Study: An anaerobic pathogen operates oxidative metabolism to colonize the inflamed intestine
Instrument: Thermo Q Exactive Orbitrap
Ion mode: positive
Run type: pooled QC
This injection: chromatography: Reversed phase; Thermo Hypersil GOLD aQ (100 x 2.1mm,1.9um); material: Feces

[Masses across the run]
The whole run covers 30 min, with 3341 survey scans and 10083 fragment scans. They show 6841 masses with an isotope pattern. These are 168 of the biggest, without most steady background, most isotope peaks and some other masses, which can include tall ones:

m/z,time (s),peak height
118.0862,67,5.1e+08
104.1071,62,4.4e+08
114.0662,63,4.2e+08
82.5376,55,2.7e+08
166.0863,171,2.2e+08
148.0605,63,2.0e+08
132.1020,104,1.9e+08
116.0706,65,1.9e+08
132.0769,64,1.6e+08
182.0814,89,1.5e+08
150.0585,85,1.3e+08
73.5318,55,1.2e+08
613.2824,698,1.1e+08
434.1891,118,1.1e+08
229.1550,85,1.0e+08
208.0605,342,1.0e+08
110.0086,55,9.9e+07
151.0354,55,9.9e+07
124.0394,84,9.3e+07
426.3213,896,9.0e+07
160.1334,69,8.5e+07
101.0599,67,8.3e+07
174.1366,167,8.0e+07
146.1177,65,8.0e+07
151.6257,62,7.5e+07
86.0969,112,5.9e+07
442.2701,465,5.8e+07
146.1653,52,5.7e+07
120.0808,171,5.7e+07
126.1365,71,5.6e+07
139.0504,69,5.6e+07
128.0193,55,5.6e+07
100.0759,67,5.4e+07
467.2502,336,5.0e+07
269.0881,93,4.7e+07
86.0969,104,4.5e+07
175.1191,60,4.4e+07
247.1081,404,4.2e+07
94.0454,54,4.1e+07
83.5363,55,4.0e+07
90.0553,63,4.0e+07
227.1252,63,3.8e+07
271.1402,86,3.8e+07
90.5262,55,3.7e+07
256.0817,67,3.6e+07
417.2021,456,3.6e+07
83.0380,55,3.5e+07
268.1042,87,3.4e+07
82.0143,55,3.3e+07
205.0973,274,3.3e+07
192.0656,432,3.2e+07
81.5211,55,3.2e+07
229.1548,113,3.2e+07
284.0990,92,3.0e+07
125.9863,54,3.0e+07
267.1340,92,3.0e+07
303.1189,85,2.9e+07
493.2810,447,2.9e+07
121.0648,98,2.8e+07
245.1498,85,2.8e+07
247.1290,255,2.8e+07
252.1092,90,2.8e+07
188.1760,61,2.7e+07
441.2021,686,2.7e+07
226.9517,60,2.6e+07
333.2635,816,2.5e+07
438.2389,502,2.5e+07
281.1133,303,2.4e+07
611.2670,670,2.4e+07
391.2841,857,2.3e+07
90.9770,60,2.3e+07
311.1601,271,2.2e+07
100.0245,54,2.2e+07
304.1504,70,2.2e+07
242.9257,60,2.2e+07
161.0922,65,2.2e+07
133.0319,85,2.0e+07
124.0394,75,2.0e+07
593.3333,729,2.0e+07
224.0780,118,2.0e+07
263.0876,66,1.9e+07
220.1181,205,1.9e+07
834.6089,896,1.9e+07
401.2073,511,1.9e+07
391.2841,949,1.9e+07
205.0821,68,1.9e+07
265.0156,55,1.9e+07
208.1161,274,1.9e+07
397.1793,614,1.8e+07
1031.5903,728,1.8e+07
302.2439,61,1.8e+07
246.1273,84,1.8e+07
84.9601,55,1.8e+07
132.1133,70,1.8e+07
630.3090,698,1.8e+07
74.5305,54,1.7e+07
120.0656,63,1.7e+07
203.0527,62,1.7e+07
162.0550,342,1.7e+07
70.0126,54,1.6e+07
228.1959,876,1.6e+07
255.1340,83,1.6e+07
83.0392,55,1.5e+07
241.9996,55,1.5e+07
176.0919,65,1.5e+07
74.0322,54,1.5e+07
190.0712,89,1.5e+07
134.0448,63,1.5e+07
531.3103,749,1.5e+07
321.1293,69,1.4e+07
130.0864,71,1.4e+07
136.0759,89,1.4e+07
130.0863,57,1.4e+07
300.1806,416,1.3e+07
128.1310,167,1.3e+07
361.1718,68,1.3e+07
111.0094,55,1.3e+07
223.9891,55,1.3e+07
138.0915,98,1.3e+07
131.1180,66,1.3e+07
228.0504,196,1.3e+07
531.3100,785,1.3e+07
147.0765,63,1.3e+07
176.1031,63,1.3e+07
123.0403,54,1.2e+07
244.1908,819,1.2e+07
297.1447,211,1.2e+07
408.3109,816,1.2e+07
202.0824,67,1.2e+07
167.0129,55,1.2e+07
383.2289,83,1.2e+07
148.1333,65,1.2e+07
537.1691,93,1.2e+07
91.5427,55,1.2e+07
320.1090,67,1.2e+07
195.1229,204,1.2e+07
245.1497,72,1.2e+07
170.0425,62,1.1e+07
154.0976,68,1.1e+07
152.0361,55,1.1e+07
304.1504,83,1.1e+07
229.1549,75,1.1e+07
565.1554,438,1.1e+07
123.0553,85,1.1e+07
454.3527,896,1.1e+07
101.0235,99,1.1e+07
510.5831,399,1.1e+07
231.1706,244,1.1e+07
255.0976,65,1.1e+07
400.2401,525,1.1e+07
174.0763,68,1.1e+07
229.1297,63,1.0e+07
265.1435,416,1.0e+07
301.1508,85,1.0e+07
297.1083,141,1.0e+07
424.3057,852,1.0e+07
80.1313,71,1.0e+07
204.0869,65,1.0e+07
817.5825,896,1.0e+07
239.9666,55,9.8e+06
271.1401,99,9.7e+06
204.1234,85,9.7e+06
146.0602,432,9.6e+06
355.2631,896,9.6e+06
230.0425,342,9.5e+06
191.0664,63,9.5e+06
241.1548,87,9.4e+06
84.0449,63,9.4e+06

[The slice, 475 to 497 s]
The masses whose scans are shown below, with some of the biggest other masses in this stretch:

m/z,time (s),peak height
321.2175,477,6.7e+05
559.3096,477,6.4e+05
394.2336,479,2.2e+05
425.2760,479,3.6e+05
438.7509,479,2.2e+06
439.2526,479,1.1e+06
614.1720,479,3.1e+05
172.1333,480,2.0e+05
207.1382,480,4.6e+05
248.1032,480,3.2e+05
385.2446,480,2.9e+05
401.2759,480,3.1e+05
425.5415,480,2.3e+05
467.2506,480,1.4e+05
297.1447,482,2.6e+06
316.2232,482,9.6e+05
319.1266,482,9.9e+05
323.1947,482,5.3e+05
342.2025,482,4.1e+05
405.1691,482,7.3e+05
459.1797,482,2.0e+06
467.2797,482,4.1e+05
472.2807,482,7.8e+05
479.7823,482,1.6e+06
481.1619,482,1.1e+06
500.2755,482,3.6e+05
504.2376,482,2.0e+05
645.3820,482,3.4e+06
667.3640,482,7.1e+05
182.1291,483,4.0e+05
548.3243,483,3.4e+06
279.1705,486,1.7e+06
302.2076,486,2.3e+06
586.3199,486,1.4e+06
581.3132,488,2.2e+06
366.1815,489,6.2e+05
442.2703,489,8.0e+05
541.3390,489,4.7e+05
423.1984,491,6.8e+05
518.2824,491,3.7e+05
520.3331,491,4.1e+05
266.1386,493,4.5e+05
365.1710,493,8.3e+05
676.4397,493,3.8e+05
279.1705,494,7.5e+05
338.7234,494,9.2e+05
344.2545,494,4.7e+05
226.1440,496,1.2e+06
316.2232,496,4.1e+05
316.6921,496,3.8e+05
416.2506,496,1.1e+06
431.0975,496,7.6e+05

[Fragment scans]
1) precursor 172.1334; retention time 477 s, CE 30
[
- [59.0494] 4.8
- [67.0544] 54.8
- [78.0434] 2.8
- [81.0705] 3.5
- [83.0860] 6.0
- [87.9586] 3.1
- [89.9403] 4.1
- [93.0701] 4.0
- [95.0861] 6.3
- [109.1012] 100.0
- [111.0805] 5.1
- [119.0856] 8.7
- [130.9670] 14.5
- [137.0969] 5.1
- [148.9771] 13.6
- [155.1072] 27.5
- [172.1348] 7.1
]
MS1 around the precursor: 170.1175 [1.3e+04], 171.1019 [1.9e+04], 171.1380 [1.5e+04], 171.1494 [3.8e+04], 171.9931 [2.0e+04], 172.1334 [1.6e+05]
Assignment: C9H18NO2+; most likely C9H14O2 as [M+NH4]+. No structure assigned. Estimated probability 0.93.
Peak assignments:
  172.1348 = C9H18NO2+ precursor
  155.1072 = C9H15O2+ loss of NH3
  137.0969 = C9H13O+ loss of H2O + NH3
  119.0856 = C9H11+ loss of 2 H2O + NH3
  111.0805 = C7H11O+ loss of C2H7NO
  109.1012 = C8H13+ loss of CH5NO2
  95.0861 = C7H11+ loss of C2H7NO2
  83.0860 = C6H11+ loss of C3H7NO2
  67.0544 = C5H7+
  59.0494 = C3H7O+

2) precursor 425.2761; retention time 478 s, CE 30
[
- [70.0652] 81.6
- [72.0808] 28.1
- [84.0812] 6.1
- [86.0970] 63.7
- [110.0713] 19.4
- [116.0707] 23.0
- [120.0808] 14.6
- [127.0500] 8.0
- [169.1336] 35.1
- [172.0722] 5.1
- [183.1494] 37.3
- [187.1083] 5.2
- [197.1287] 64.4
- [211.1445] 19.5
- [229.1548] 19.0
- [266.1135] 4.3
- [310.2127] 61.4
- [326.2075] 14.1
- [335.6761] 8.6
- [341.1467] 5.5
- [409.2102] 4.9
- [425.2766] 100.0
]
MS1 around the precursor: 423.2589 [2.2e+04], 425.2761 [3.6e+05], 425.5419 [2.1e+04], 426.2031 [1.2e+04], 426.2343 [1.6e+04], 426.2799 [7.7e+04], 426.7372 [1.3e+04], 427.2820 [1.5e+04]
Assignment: C21H37N4O5+; most likely C21H36N4O5 as [M+H]+. No structure assigned. Estimated probability 0.97. Class: Polypeptides.
Peak assignments:
  425.2766 = C21H37N4O5+ precursor
  326.2075 = C16H28N3O4+ loss of C5H9NO
  310.2127 = C16H28N3O3+
  266.1135 = C12H16N3O4+
  229.1548 = C11H21N2O3+
  211.1445 = C11H19N2O2+
  197.1287 = C10H17N2O2+
  187.1083 = C8H15N2O3+
  183.1494 = C10H19N2O+
  172.0722 = C6H10N3O3+
  169.1336 = C9H17N2O+
  127.0500 = C5H7N2O2+
  120.0808 = C8H10N+
  116.0707 = C5H10NO2+
  110.0713 = C5H8N3+
  86.0970 = C5H12N+
  84.0812 = C5H10N+
  72.0808 = C4H10N+
  70.0652 = C4H8N+
Chance of each structure for C21H36N4O5 [M+H]+:
  CCC(C)C(NC(=O)C1CCCN1C(=O)C(N)C(C)C)C(=O)N1CCCC1C(=O)O (in silico) (12%)
  not listed (88%)

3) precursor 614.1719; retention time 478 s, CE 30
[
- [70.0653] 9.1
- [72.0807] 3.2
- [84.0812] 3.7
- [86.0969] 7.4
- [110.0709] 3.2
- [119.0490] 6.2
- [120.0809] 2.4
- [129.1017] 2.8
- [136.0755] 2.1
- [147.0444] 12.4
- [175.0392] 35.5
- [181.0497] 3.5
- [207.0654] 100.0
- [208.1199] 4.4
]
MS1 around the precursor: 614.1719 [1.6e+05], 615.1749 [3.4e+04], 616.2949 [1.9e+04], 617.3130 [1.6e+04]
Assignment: Composition C26H32NO16+; not identified further. Estimated probability 0.94.
Peak assignments:
  207.0654 = C11H11O4+
  175.0392 = C10H7O3+
  147.0444 = C9H7O2+
  119.0490 = C8H7O+

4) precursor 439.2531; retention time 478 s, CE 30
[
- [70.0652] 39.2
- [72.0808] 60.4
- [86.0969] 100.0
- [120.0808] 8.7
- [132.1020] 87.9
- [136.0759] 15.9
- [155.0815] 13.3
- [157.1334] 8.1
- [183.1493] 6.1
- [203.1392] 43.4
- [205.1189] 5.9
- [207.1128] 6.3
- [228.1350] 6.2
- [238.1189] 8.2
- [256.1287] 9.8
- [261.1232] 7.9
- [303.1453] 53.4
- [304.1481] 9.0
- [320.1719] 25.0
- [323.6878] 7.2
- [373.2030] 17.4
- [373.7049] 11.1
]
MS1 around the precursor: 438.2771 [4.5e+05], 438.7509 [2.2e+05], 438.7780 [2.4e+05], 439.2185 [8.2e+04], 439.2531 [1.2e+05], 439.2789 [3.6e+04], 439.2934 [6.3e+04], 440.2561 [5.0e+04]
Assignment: C19H36N4NaO6+; most likely C19H36N4O6 as [M+Na]+. No structure assigned. Another ion of the same compound would help confirm this. Estimated probability 0.88. The spectrum may be mixed.
Peak assignments:
  320.1719 = C15H25N2NaO4+•
  238.1189 = C11H16N3O3+
  228.1350 = C10H18N3O3+
  207.1128 = C11H15N2O2+
  205.1189 = C8H17N2O4+
  203.1392 = C9H19N2O3+
  183.1493 = C10H19N2O+
  157.1334 = C8H17N2O+
  155.0815 = C7H11N2O2+
  136.0759 = C8H10NO+
  132.1020 = C6H14NO2+
  120.0808 = C8H10N+
  86.0969 = C5H12N+
  72.0808 = C4H10N+
  70.0652 = C4H8N+

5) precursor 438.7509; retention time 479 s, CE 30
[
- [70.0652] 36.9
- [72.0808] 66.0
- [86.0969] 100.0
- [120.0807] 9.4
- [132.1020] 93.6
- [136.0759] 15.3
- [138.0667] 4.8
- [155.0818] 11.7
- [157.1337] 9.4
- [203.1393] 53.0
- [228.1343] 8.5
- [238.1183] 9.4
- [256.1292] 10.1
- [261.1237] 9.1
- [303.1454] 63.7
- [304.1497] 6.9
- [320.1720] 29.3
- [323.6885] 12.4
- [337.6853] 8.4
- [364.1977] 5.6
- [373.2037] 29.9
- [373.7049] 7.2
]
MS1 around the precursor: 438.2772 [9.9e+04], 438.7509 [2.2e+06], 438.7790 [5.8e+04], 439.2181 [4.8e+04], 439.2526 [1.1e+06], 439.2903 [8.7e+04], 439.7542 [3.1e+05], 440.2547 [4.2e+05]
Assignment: By mass alone: 157.1337 C8H17N2O+, 155.0818 C7H11N2O2+, 136.0759 C8H10NO+, 132.1020 C6H14NO2+, 120.0807 C8H10N+, 86.0969 C5H12N+, 72.0808 C4H10N+, 70.0652 C4H8N+. Commonly read as 136.0759 (tyrosine immonium), 86.0969 (leucine or isoleucine immonium), 70.0652 (proline immonium), though other structures fit.

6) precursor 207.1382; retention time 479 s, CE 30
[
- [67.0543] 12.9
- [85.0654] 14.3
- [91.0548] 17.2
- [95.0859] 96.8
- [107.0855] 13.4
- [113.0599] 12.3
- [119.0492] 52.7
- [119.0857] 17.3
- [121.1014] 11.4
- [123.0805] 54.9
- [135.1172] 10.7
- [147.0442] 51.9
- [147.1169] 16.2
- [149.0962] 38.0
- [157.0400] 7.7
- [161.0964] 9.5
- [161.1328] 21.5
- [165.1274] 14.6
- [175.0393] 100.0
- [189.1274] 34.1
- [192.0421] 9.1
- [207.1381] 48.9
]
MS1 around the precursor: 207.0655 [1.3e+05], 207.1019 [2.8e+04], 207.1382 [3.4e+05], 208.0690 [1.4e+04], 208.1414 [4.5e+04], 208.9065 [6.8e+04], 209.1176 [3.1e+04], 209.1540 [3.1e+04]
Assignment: Composition C13H19O2+; not identified further. Estimated probability 0.92.
Peak assignments:
  207.1381 = C13H19O2+ precursor
  189.1274 = C13H17O+ loss of H2O
  165.1274 = C11H17O+ loss of C2H2O
  161.1328 = C12H17+ loss of CH2O2
  161.0964 = C11H13O+ loss of C2H6O
  149.0962 = C10H13O+ loss of C3H6O
  147.1169 = C11H15+ loss of C2H4O2
  135.1172 = C10H15+ loss of C3H4O2
  123.0805 = C8H11O+ loss of C5H8O
  121.1014 = C9H13+ loss of C4H6O2
  119.0857 = C9H11+ loss of C4H8O2
  119.0492 = C8H7O+ loss of C5H12O
  113.0599 = C6H9O2+ loss of C7H10
  107.0855 = C8H11+
  95.0859 = C7H11+
  91.0548 = C7H7+
  85.0654 = C5H9O+
  67.0543 = C5H7+

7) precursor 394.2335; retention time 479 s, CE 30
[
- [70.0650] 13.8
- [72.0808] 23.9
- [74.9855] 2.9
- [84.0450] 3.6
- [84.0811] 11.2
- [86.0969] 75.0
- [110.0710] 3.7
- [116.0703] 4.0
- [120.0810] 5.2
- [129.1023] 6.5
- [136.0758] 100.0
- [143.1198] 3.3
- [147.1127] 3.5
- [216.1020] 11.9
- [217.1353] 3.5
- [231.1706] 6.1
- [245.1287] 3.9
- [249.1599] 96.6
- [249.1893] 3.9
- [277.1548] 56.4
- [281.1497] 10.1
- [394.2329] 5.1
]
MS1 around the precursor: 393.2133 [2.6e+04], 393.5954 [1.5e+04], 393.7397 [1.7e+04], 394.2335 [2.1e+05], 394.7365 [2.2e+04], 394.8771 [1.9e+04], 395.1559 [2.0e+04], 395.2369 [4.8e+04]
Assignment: [M+H]+ of C20H31N3O5; a weak lead is Tyr-Leu-Val, CC(C)CC(NC(=O)C(N)Cc1ccc(O)cc1)C(=O)NC(C(=O)O)C(C)C or something close to it. Estimated probability 0.52. Class: Carboxylic acids and derivatives.
Peak assignments:
  394.2329 = C20H32N3O5+ precursor
  281.1497 = C14H21N2O4+
  277.1548 = C15H21N2O3+
  249.1599 = C14H21N2O2+
  231.1706 = C11H23N2O3+
  216.1020 = C13H14NO2+
  136.0758 = C8H10NO+
  129.1023 = C6H13N2O+
  120.0810 = C8H10N+
  86.0969 = C5H12N+
  84.0811 = C5H10N+
  72.0808 = C4H10N+
  70.0650 = C4H8N+
Chance of each structure for C20H31N3O5 [M+H]+:
  Tyr-Leu-Val, CC(C)CC(NC(=O)C(N)Cc1ccc(O)cc1)C(=O)NC(C(=O)O)C(C)C (35%)
  Tyr-Ile-Val, CCC(C)C(NC(=O)C(N)Cc1ccc(O)cc1)C(=O)NC(C(=O)O)C(C)C (5%)
  Tyr-Val-Leu, CC(C)CC(NC(=O)C(NC(=O)C(N)Cc1ccc(O)cc1)C(C)C)C(=O)O (4%)
  not listed (56%)

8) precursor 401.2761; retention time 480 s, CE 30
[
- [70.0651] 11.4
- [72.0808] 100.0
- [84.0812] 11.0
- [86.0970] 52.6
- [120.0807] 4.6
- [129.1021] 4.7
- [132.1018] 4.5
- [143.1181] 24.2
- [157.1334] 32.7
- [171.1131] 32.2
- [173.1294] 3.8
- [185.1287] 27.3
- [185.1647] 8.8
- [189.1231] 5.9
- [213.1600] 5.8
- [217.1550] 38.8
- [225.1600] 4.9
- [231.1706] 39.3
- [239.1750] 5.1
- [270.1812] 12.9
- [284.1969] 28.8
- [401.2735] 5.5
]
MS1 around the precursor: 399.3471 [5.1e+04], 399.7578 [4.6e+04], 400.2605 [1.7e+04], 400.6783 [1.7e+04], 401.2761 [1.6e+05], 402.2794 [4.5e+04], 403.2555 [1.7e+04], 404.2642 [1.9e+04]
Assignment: C19H37N4O5+; most likely C19H36N4O5 as [M+H]+. No structure assigned. Estimated probability 0.96. Class: Polypeptides.
Peak assignments:
  401.2735 = C19H37N4O5+ precursor
  284.1969 = C14H26N3O3+
  270.1812 = C13H24N3O3+
  239.1750 = C13H23N2O2+
  231.1706 = C11H23N2O3+
  225.1600 = C12H21N2O2+
  217.1550 = C10H21N2O3+
  213.1600 = C11H21N2O2+
  189.1231 = C8H17N2O3+
  185.1647 = C10H21N2O+
  185.1287 = C9H17N2O2+
  171.1131 = C8H15N2O2+
  157.1334 = C8H17N2O+
  143.1181 = C7H15N2O+
  132.1018 = C6H14NO2+
  129.1021 = C6H13N2O+
  120.0807 = C8H10N+
  86.0970 = C5H12N+
  84.0812 = C5H10N+
  72.0808 = C4H10N+
  70.0651 = C4H8N+
Chance of each structure for C19H36N4O5 [M+H]+:
  CCC(C)C(NC(=O)C(C)N)C(=O)NC(C(=O)NC(C(=O)O)C(C)C)C(C)C (29%)
  CC(C)CC(NC(=O)C(C)N)C(=O)NC(C(=O)NC(C(=O)O)C(C)C)C(C)C (in silico) (3%)
  not listed (68%)

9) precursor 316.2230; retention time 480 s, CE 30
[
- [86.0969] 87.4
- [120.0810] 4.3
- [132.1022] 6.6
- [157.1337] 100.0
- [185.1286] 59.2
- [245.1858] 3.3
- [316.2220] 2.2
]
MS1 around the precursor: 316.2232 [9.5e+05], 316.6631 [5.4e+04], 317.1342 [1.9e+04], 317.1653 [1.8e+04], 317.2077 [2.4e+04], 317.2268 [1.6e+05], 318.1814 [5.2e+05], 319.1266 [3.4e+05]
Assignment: C15H30N3O4+; most likely C15H29N3O4 as [M+H]+. No structure assigned. Estimated probability 0.99.
Peak assignments:
  316.2220 = C15H30N3O4+ precursor
  185.1286 = C9H17N2O2+
  157.1337 = C8H17N2O+
  132.1022 = C6H14NO2+
  120.0810 = C8H10N+
  86.0969 = C5H12N+
Chance of each structure for C15H29N3O4 [M+H]+:
  Ala-Ile-Ile, CCC(C)C(NC(=O)C(NC(=O)C(C)N)C(C)CC)C(=O)O (8%)
  Ala-Ile-Leu, CCC(C)C(NC(=O)C(C)N)C(=O)NC(CC(C)C)C(=O)O (6%)
  Ala-Leu-Ile, CCC(C)C(NC(=O)C(CC(C)C)NC(=O)C(C)N)C(=O)O (5%)
  Ala-Leu-Leu, CC(C)CC(NC(=O)C(CC(C)C)NC(=O)C(C)N)C(=O)O (3%)
  not listed (78%)

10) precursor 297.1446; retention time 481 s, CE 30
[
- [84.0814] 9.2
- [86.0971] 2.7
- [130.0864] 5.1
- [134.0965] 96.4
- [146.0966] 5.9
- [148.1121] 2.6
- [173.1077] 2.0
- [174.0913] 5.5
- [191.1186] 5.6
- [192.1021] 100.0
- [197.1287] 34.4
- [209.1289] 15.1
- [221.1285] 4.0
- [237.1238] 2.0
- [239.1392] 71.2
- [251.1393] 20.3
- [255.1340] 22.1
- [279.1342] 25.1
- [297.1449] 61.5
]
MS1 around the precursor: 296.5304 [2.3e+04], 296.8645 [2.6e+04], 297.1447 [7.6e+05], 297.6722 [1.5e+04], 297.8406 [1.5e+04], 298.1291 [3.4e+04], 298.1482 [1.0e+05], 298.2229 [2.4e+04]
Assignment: Composition C14H21N2O5+; not identified further. Estimated probability 1.00. Class: Carboxylic acids and derivatives.
Peak assignments:
  297.1449 = C14H21N2O5+ precursor
  279.1342 = C14H19N2O4+ loss of H2O
  255.1340 = C12H19N2O4+ loss of C2H2O
  251.1393 = C13H19N2O3+ loss of CH2O2
  239.1392 = C12H19N2O3+ loss of C2H2O2
  209.1289 = C11H17N2O2+ loss of C3H4O3
  197.1287 = C10H17N2O2+
  192.1021 = C11H14NO2+
  191.1186 = C11H15N2O+
  174.0913 = C11H12NO+
  146.0966 = C10H12N+
  134.0965 = C9H12N+
  130.0864 = C6H12NO2+
  84.0814 = C5H10N+

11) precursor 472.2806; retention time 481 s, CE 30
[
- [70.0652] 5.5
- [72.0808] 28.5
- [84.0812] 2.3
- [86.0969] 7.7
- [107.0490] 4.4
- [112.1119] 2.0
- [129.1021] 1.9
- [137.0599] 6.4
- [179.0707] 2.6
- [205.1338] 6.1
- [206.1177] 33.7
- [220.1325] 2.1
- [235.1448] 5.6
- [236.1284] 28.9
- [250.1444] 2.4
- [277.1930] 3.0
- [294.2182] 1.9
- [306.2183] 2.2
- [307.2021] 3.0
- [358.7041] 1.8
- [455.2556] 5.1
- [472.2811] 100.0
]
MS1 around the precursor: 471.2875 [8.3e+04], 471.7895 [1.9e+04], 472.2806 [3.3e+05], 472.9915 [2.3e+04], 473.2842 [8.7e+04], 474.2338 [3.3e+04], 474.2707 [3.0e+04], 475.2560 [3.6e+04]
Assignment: C26H38N3O5+; most likely C26H37N3O5 as [M+H]+. No structure assigned. Estimated probability 0.93. Class: Phenols.
Peak assignments:
  472.2811 = C26H38N3O5+ precursor
  455.2556 = C26H35N2O5+ loss of NH3
  307.2021 = C17H27N2O3+
  306.2183 = C17H28N3O2+
  294.2182 = C16H28N3O2+
  250.1444 = C14H20NO3+
  236.1284 = C13H18NO3+
  235.1448 = C13H19N2O2+
  220.1325 = C13H18NO2+
  206.1177 = C12H16NO2+
  205.1338 = C12H17N2O+
  179.0707 = C10H11O3+
  137.0599 = C8H9O2+
  129.1021 = C6H13N2O+
  112.1119 = C7H14N+
  107.0490 = C7H7O+
  86.0969 = C5H12N+
  84.0812 = C5H10N+
  72.0808 = C4H10N+
  70.0652 = C4H8N+
Chance of each structure for C26H37N3O5 [M+H]+:
  COc1cc(CCC(=O)NCCCN(CCCCN)C(=O)CCc2ccc(O)cc2)ccc1O (in silico) (12%)
  COc1cc(CCC(=O)N(CCCCN)CCCNC(=O)CCc2ccc(O)cc2)ccc1O (in silico) (5%)
  not listed (83%)

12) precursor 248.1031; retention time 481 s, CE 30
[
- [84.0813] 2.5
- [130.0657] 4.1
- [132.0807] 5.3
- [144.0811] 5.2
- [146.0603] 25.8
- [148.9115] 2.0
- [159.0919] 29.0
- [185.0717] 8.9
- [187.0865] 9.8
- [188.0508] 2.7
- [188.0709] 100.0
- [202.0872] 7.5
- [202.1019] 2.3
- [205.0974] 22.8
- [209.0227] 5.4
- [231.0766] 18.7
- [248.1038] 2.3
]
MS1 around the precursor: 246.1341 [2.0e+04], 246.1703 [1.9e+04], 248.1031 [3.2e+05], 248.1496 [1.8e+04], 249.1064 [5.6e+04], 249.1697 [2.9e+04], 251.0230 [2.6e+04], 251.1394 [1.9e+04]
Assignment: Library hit: NC(=O)NC(Cc1c[nH]c2ccccc12)C(=O)O; C12H13N3O3; [M+H]+.
Peak assignments:
  248.1038 = C12H14N3O3+ precursor
  231.0766 = C12H11N2O3+ loss of NH3
  205.0974 = C11H13N2O2+ loss of HNCO
  188.0709 = C11H10NO2+ (*C(Cc1c[nH]c2ccccc12)C(=O)O)
  187.0865 = C11H11N2O+ loss of CH3NO2
  185.0717 = C11H9N2O+ loss of CH5NO2
  159.0919 = C10H11N2+ tryptophan immonium
  146.0603 = C9H8NO+
  144.0811 = C10H10N+
  132.0807 = C9H10N+ (*Cc1c[nH]c2ccccc12)
  130.0657 = C9H8N+ indolylmethyl (quinolinium)

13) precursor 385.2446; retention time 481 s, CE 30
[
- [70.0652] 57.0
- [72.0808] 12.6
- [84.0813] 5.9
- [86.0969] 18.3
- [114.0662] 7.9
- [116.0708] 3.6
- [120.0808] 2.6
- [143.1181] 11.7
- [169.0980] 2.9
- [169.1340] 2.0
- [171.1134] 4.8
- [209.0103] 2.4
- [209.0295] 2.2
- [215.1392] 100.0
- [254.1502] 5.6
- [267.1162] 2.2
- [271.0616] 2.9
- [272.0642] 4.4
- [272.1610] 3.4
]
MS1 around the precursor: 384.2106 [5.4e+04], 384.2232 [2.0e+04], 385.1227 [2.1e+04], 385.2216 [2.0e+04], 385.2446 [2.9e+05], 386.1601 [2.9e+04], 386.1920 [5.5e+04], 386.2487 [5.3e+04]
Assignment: C18H33N4O5+; most likely C18H32N4O5 as [M+H]+. No structure assigned. Estimated probability 0.98.
Peak assignments:
  254.1502 = C12H20N3O3+
  215.1392 = C10H19N2O3+
  171.1134 = C8H15N2O2+
  143.1181 = C7H15N2O+
  114.0662 = C4H8N3O+
  86.0969 = C5H12N+
  84.0813 = C5H10N+
  72.0808 = C4H10N+
  70.0652 = C4H8N+
Chance of each structure for C18H32N4O5 [M+H]+:
  CCC(C)C(NC(=O)CN)C(=O)N1CCCC1C(=O)NC(C(=O)O)C(C)C (in silico) (13%)
  CC(C)CC(NC(=O)CN)C(=O)N1CCCC1C(=O)NC(C(=O)O)C(C)C (in silico) (5%)
  not listed (82%)

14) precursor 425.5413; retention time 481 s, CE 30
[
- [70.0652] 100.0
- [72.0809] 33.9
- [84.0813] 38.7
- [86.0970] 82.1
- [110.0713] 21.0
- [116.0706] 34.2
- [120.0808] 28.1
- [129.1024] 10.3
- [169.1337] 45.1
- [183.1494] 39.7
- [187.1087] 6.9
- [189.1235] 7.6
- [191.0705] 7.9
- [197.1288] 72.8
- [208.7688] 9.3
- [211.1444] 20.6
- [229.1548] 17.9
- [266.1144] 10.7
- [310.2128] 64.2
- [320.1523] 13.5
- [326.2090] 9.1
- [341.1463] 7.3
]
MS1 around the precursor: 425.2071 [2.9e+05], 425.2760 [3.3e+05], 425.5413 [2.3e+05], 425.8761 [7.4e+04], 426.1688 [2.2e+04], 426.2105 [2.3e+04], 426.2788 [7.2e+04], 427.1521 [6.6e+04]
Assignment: By mass alone: 169.1337 C9H17N2O+, 129.1024 C6H13N2O+, 120.0808 C8H10N+, 116.0706 C5H10NO2+, 110.0713 C5H8N3+, 86.0970 C5H12N+, 84.0813 C5H10N+, 72.0809 C4H10N+, 70.0652 C4H8N+. Commonly read as 120.0808 (phenylalanine immonium), 110.0713 (histidine immonium), 86.0970 (leucine or isoleucine immonium), though other structures fit. The spectrum may be mixed.

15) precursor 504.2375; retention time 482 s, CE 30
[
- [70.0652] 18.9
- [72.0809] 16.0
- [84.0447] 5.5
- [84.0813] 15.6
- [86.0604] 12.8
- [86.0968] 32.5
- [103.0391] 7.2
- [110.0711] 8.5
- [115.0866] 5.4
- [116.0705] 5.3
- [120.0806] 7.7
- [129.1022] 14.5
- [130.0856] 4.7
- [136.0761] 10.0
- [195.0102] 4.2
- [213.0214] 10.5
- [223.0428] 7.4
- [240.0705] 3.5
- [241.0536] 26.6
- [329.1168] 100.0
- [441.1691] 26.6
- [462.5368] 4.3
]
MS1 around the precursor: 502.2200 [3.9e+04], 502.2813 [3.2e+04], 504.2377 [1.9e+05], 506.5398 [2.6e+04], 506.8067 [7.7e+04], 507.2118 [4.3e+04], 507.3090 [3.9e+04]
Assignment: Ranked ion formulas (unconfirmed): C22H38N3O8S+ 0.35. By mass alone: 136.0761 C8H10NO+, 129.1022 C6H13N2O+, 120.0806 C8H10N+, 116.0705 C5H10NO2+, 115.0866 C5H11N2O+, 110.0711 C5H8N3+, 103.0391 C4H7O3+, 86.0968 C5H12N+, 86.0604 C4H8NO+, 84.0813 C5H10N+, 84.0447 C4H6NO+, 72.0809 C4H10N+, 70.0652 C4H8N+. Commonly read as 86.0968 (leucine or isoleucine immonium), 84.0813 (lysine or pipecolate immonium), 70.0652 (proline immonium), though other structures fit.

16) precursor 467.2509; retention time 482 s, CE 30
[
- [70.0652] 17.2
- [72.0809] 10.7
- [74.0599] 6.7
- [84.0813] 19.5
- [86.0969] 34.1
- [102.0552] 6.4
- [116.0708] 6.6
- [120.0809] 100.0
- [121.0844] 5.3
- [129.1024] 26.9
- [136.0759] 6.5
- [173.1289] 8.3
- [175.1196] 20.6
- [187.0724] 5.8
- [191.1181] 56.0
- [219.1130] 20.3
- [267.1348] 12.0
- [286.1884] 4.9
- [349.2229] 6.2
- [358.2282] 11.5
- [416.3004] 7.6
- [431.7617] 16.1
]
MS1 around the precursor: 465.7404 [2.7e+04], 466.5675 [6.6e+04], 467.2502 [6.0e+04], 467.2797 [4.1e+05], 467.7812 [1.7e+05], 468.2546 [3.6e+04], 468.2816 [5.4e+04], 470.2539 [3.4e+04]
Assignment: By mass alone: 173.1289 C8H17N2O2+, 136.0759 C8H10NO+, 129.1024 C6H13N2O+, 120.0809 C8H10N+, 116.0708 C5H10NO2+, 102.0552 C4H8NO2+, 86.0969 C5H12N+, 84.0813 C5H10N+, 74.0599 C3H8NO+, 72.0809 C4H10N+, 70.0652 C4H8N+. Commonly read as 120.0809 (phenylalanine immonium), 86.0969 (leucine or isoleucine immonium), 84.0813 (lysine or pipecolate immonium), though other structures fit. The spectrum may be mixed.

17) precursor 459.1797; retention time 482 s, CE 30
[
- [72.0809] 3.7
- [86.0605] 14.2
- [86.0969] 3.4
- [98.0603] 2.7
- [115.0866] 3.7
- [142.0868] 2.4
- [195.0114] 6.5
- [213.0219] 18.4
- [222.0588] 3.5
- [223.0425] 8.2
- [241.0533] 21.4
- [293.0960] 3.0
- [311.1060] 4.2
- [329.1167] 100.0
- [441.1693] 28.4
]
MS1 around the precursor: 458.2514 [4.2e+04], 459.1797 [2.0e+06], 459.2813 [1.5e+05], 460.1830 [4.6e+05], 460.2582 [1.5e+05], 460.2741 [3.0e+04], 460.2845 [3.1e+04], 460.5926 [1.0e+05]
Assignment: C20H31N2O8S+; most likely C20H30N2O8S as [M+H]+. No structure assigned. Estimated probability 0.97.
Peak assignments:
  441.1693 = C20H29N2O7S+ loss of H2O
  329.1167 = C14H21N2O5S+
  311.1060 = C14H19N2O4S+
  241.0533 = C11H13O4S+
  223.0425 = C11H11O3S+
  213.0219 = C9H9O4S+
  195.0114 = C9H7O3S+
  86.0605 = C4H8NO+

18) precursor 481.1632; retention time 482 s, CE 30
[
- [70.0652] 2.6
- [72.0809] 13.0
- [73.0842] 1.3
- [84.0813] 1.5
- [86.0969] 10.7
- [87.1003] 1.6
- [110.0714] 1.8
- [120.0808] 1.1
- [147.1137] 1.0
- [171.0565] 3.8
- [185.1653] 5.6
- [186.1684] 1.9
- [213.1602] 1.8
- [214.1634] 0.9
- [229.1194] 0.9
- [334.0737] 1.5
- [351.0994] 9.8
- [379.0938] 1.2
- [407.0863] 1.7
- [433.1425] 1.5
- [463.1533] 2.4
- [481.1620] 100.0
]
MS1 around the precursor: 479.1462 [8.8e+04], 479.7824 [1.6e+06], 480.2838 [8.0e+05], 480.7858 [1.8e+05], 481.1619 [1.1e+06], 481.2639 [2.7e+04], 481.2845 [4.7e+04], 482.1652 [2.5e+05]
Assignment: Elutes with scan 17, and the two masses fit one molecule, C20H30N2O8S, as [M+H]+ there and [M+Na]+ here. The ion is then C20H30N2NaO8S+.
Peak assignments:
  481.1620 = C20H30N2NaO8S+ precursor
  379.0938 = C15H20N2NaO6S+
  351.0994 = C14H20N2NaO5S+
  213.1602 = C11H21N2O2+
  185.1653 = C10H21N2O+
  171.0565 = C5H12N2NaOS+
  120.0808 = C8H10N+
  86.0969 = C5H12N+
  84.0813 = C5H10N+
  72.0809 = C4H10N+
  70.0652 = C4H8N+

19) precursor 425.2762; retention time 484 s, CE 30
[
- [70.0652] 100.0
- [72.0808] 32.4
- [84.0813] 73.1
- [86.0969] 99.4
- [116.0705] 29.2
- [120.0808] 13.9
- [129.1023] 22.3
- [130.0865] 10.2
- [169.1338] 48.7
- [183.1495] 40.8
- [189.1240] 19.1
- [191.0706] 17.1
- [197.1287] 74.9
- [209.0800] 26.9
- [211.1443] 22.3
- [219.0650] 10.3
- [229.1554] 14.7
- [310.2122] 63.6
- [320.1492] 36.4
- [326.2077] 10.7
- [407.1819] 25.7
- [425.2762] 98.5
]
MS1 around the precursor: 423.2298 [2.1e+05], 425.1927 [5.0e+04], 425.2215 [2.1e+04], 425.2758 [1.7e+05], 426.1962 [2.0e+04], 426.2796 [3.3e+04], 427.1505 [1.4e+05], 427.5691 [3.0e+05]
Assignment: C21H37N4O5+; most likely C21H36N4O5 as [M+H]+. No structure assigned. Estimated probability 0.97. Class: Polypeptides.
Peak assignments:
  425.2762 = C21H37N4O5+ precursor
  326.2077 = C16H28N3O4+ loss of C5H9NO
  310.2122 = C16H28N3O3+
  229.1554 = C11H21N2O3+
  219.0650 = C12H11O4+
  211.1443 = C11H19N2O2+
  209.0800 = C9H11N3O3+•
  197.1287 = C10H17N2O2+
  191.0706 = C11H11O3+
  189.1240 = C8H17N2O3+
  183.1495 = C10H19N2O+
  169.1338 = C9H17N2O+
  130.0865 = C6H12NO2+
  129.1023 = C6H13N2O+
  120.0808 = C8H10N+
  116.0705 = C5H10NO2+
  86.0969 = C5H12N+
  84.0813 = C5H10N+
  72.0808 = C4H10N+
  70.0652 = C4H8N+
Chance of each structure for C21H36N4O5 [M+H]+:
  CCC(C)C(NC(=O)C1CCCN1C(=O)C(N)C(C)C)C(=O)N1CCCC1C(=O)O (in silico) (12%)
  not listed (88%)

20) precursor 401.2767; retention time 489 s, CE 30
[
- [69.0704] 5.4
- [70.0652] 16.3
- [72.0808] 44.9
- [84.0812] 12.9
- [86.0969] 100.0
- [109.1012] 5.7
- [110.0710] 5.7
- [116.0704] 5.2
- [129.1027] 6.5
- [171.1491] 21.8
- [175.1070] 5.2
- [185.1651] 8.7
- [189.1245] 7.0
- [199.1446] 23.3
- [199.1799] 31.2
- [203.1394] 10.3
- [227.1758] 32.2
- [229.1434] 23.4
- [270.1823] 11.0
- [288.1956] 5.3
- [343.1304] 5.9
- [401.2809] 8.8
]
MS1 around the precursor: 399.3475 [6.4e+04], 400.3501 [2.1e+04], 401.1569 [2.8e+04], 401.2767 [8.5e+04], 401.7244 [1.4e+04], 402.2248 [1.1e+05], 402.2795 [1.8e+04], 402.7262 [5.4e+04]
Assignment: C19H37N4O5+; most likely C19H36N4O5 as [M+H]+. No structure assigned. Estimated probability 0.95. Class: Polypeptides.
Peak assignments:
  401.2809 = C19H37N4O5+ precursor
  288.1956 = C18H26NO2+
  270.1823 = C13H24N3O3+
  229.1434 = C12H21O4+
  227.1758 = C12H23N2O2+
  203.1394 = C9H19N2O3+
  199.1799 = C11H23N2O+
  199.1446 = C10H19N2O2+
  189.1245 = C8H17N2O3+
  185.1651 = C10H21N2O+
  175.1070 = C7H15N2O3+
  171.1491 = C9H19N2O+
  129.1027 = C6H13N2O+
  116.0704 = C5H10NO2+
  110.0710 = C5H8N3+
  109.1012 = C8H13+
  86.0969 = C5H12N+
  84.0812 = C5H10N+
  72.0808 = C4H10N+
  70.0652 = C4H8N+
  69.0704 = C5H9+

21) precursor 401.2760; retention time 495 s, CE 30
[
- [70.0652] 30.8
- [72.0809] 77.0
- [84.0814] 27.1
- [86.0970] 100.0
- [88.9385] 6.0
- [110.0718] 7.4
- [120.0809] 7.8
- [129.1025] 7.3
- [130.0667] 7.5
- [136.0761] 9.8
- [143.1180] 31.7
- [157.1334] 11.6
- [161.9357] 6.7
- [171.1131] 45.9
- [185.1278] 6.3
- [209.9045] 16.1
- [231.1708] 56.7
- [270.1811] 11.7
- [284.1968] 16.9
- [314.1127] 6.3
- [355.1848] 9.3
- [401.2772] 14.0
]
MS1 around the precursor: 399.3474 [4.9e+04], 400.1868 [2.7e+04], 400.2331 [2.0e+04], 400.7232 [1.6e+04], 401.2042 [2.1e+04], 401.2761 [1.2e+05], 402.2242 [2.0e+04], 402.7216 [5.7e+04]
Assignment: C19H37N4O5+; most likely C19H36N4O5 as [M+H]+. No structure assigned. Estimated probability 0.96.
Peak assignments:
  401.2772 = C19H37N4O5+ precursor
  284.1968 = C14H26N3O3+
  270.1811 = C13H24N3O3+
  231.1708 = C11H23N2O3+
  185.1278 = C9H17N2O2+
  171.1131 = C8H15N2O2+
  157.1334 = C8H17N2O+
  143.1180 = C7H15N2O+
  136.0761 = C8H10NO+
  129.1025 = C6H13N2O+
  120.0809 = C8H10N+
  110.0718 = C5H8N3+
  86.0970 = C5H12N+
  84.0814 = C5H10N+
  72.0809 = C4H10N+
  70.0652 = C4H8N+

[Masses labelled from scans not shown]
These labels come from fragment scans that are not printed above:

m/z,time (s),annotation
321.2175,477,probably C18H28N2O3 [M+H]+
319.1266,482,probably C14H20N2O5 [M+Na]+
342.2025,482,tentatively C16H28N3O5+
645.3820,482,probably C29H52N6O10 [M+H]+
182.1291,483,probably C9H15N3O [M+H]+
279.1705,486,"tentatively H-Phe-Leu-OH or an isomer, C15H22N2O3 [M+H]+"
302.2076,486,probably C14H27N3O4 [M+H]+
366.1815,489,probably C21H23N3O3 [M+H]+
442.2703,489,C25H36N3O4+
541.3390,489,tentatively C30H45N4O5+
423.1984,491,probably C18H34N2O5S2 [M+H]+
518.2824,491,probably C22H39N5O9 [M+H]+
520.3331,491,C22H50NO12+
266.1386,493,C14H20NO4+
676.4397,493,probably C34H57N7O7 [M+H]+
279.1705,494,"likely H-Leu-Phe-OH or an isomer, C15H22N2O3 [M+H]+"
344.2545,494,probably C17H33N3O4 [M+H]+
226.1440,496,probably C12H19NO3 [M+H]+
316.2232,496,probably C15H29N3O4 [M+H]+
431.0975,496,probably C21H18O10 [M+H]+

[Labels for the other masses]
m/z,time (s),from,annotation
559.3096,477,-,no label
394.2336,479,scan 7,"tentatively Tyr-Leu-Val or an isomer, C20H31N3O5 [M+H]+"
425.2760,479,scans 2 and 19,probably C21H36N4O5 [M+H]+
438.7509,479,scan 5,no label
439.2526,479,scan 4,probably C19H36N4O6 [M+Na]+ (the spectrum may be mixed)
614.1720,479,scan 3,C26H32NO16+
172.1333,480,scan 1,probably C9H14O2 [M+NH4]+
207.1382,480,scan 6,C13H19O2+
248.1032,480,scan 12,"putatively NC(=O)NC(Cc1c[nH]c2ccccc12)C(=O)O, C12H13N3O3 [M+H]+"
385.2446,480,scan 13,probably C18H32N4O5 [M+H]+
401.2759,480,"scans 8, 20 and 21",probably C19H36N4O5 [M+H]+
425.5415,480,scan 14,no label
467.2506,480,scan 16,no label
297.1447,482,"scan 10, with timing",probably [M+H]+ of the molecule that gives 319.1266 (C14H20N2O5)
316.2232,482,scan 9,probably C15H29N3O4 [M+H]+
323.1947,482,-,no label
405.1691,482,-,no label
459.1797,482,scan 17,probably C20H30N2O8S [M+H]+
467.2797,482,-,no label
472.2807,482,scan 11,probably C26H37N3O5 [M+H]+
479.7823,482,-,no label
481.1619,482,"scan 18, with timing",probably [M+Na]+ of the molecule that gives 459.1797 (C20H30N2O8S)
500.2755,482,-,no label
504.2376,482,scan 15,no label
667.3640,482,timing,probably [M+Na]+ of the molecule that gives 645.3820 (C29H52N6O10)
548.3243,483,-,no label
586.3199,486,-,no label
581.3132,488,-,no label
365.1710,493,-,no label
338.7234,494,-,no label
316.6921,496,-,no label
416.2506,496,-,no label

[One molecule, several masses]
- At 482 s, 2 masses probably come from one molecule, C20H30N2O8S: 459.1797 [M+H]+ and 481.1619 [M+Na]+.
- At 482 s, 2 masses probably come from one molecule, C29H52N6O10: 645.3820 [M+H]+ and 667.3640 [M+Na]+.
- At 482 s, 2 masses probably come from one molecule, C14H20N2O5: 319.1266 [M+Na]+ and 297.1447 [M+H]+.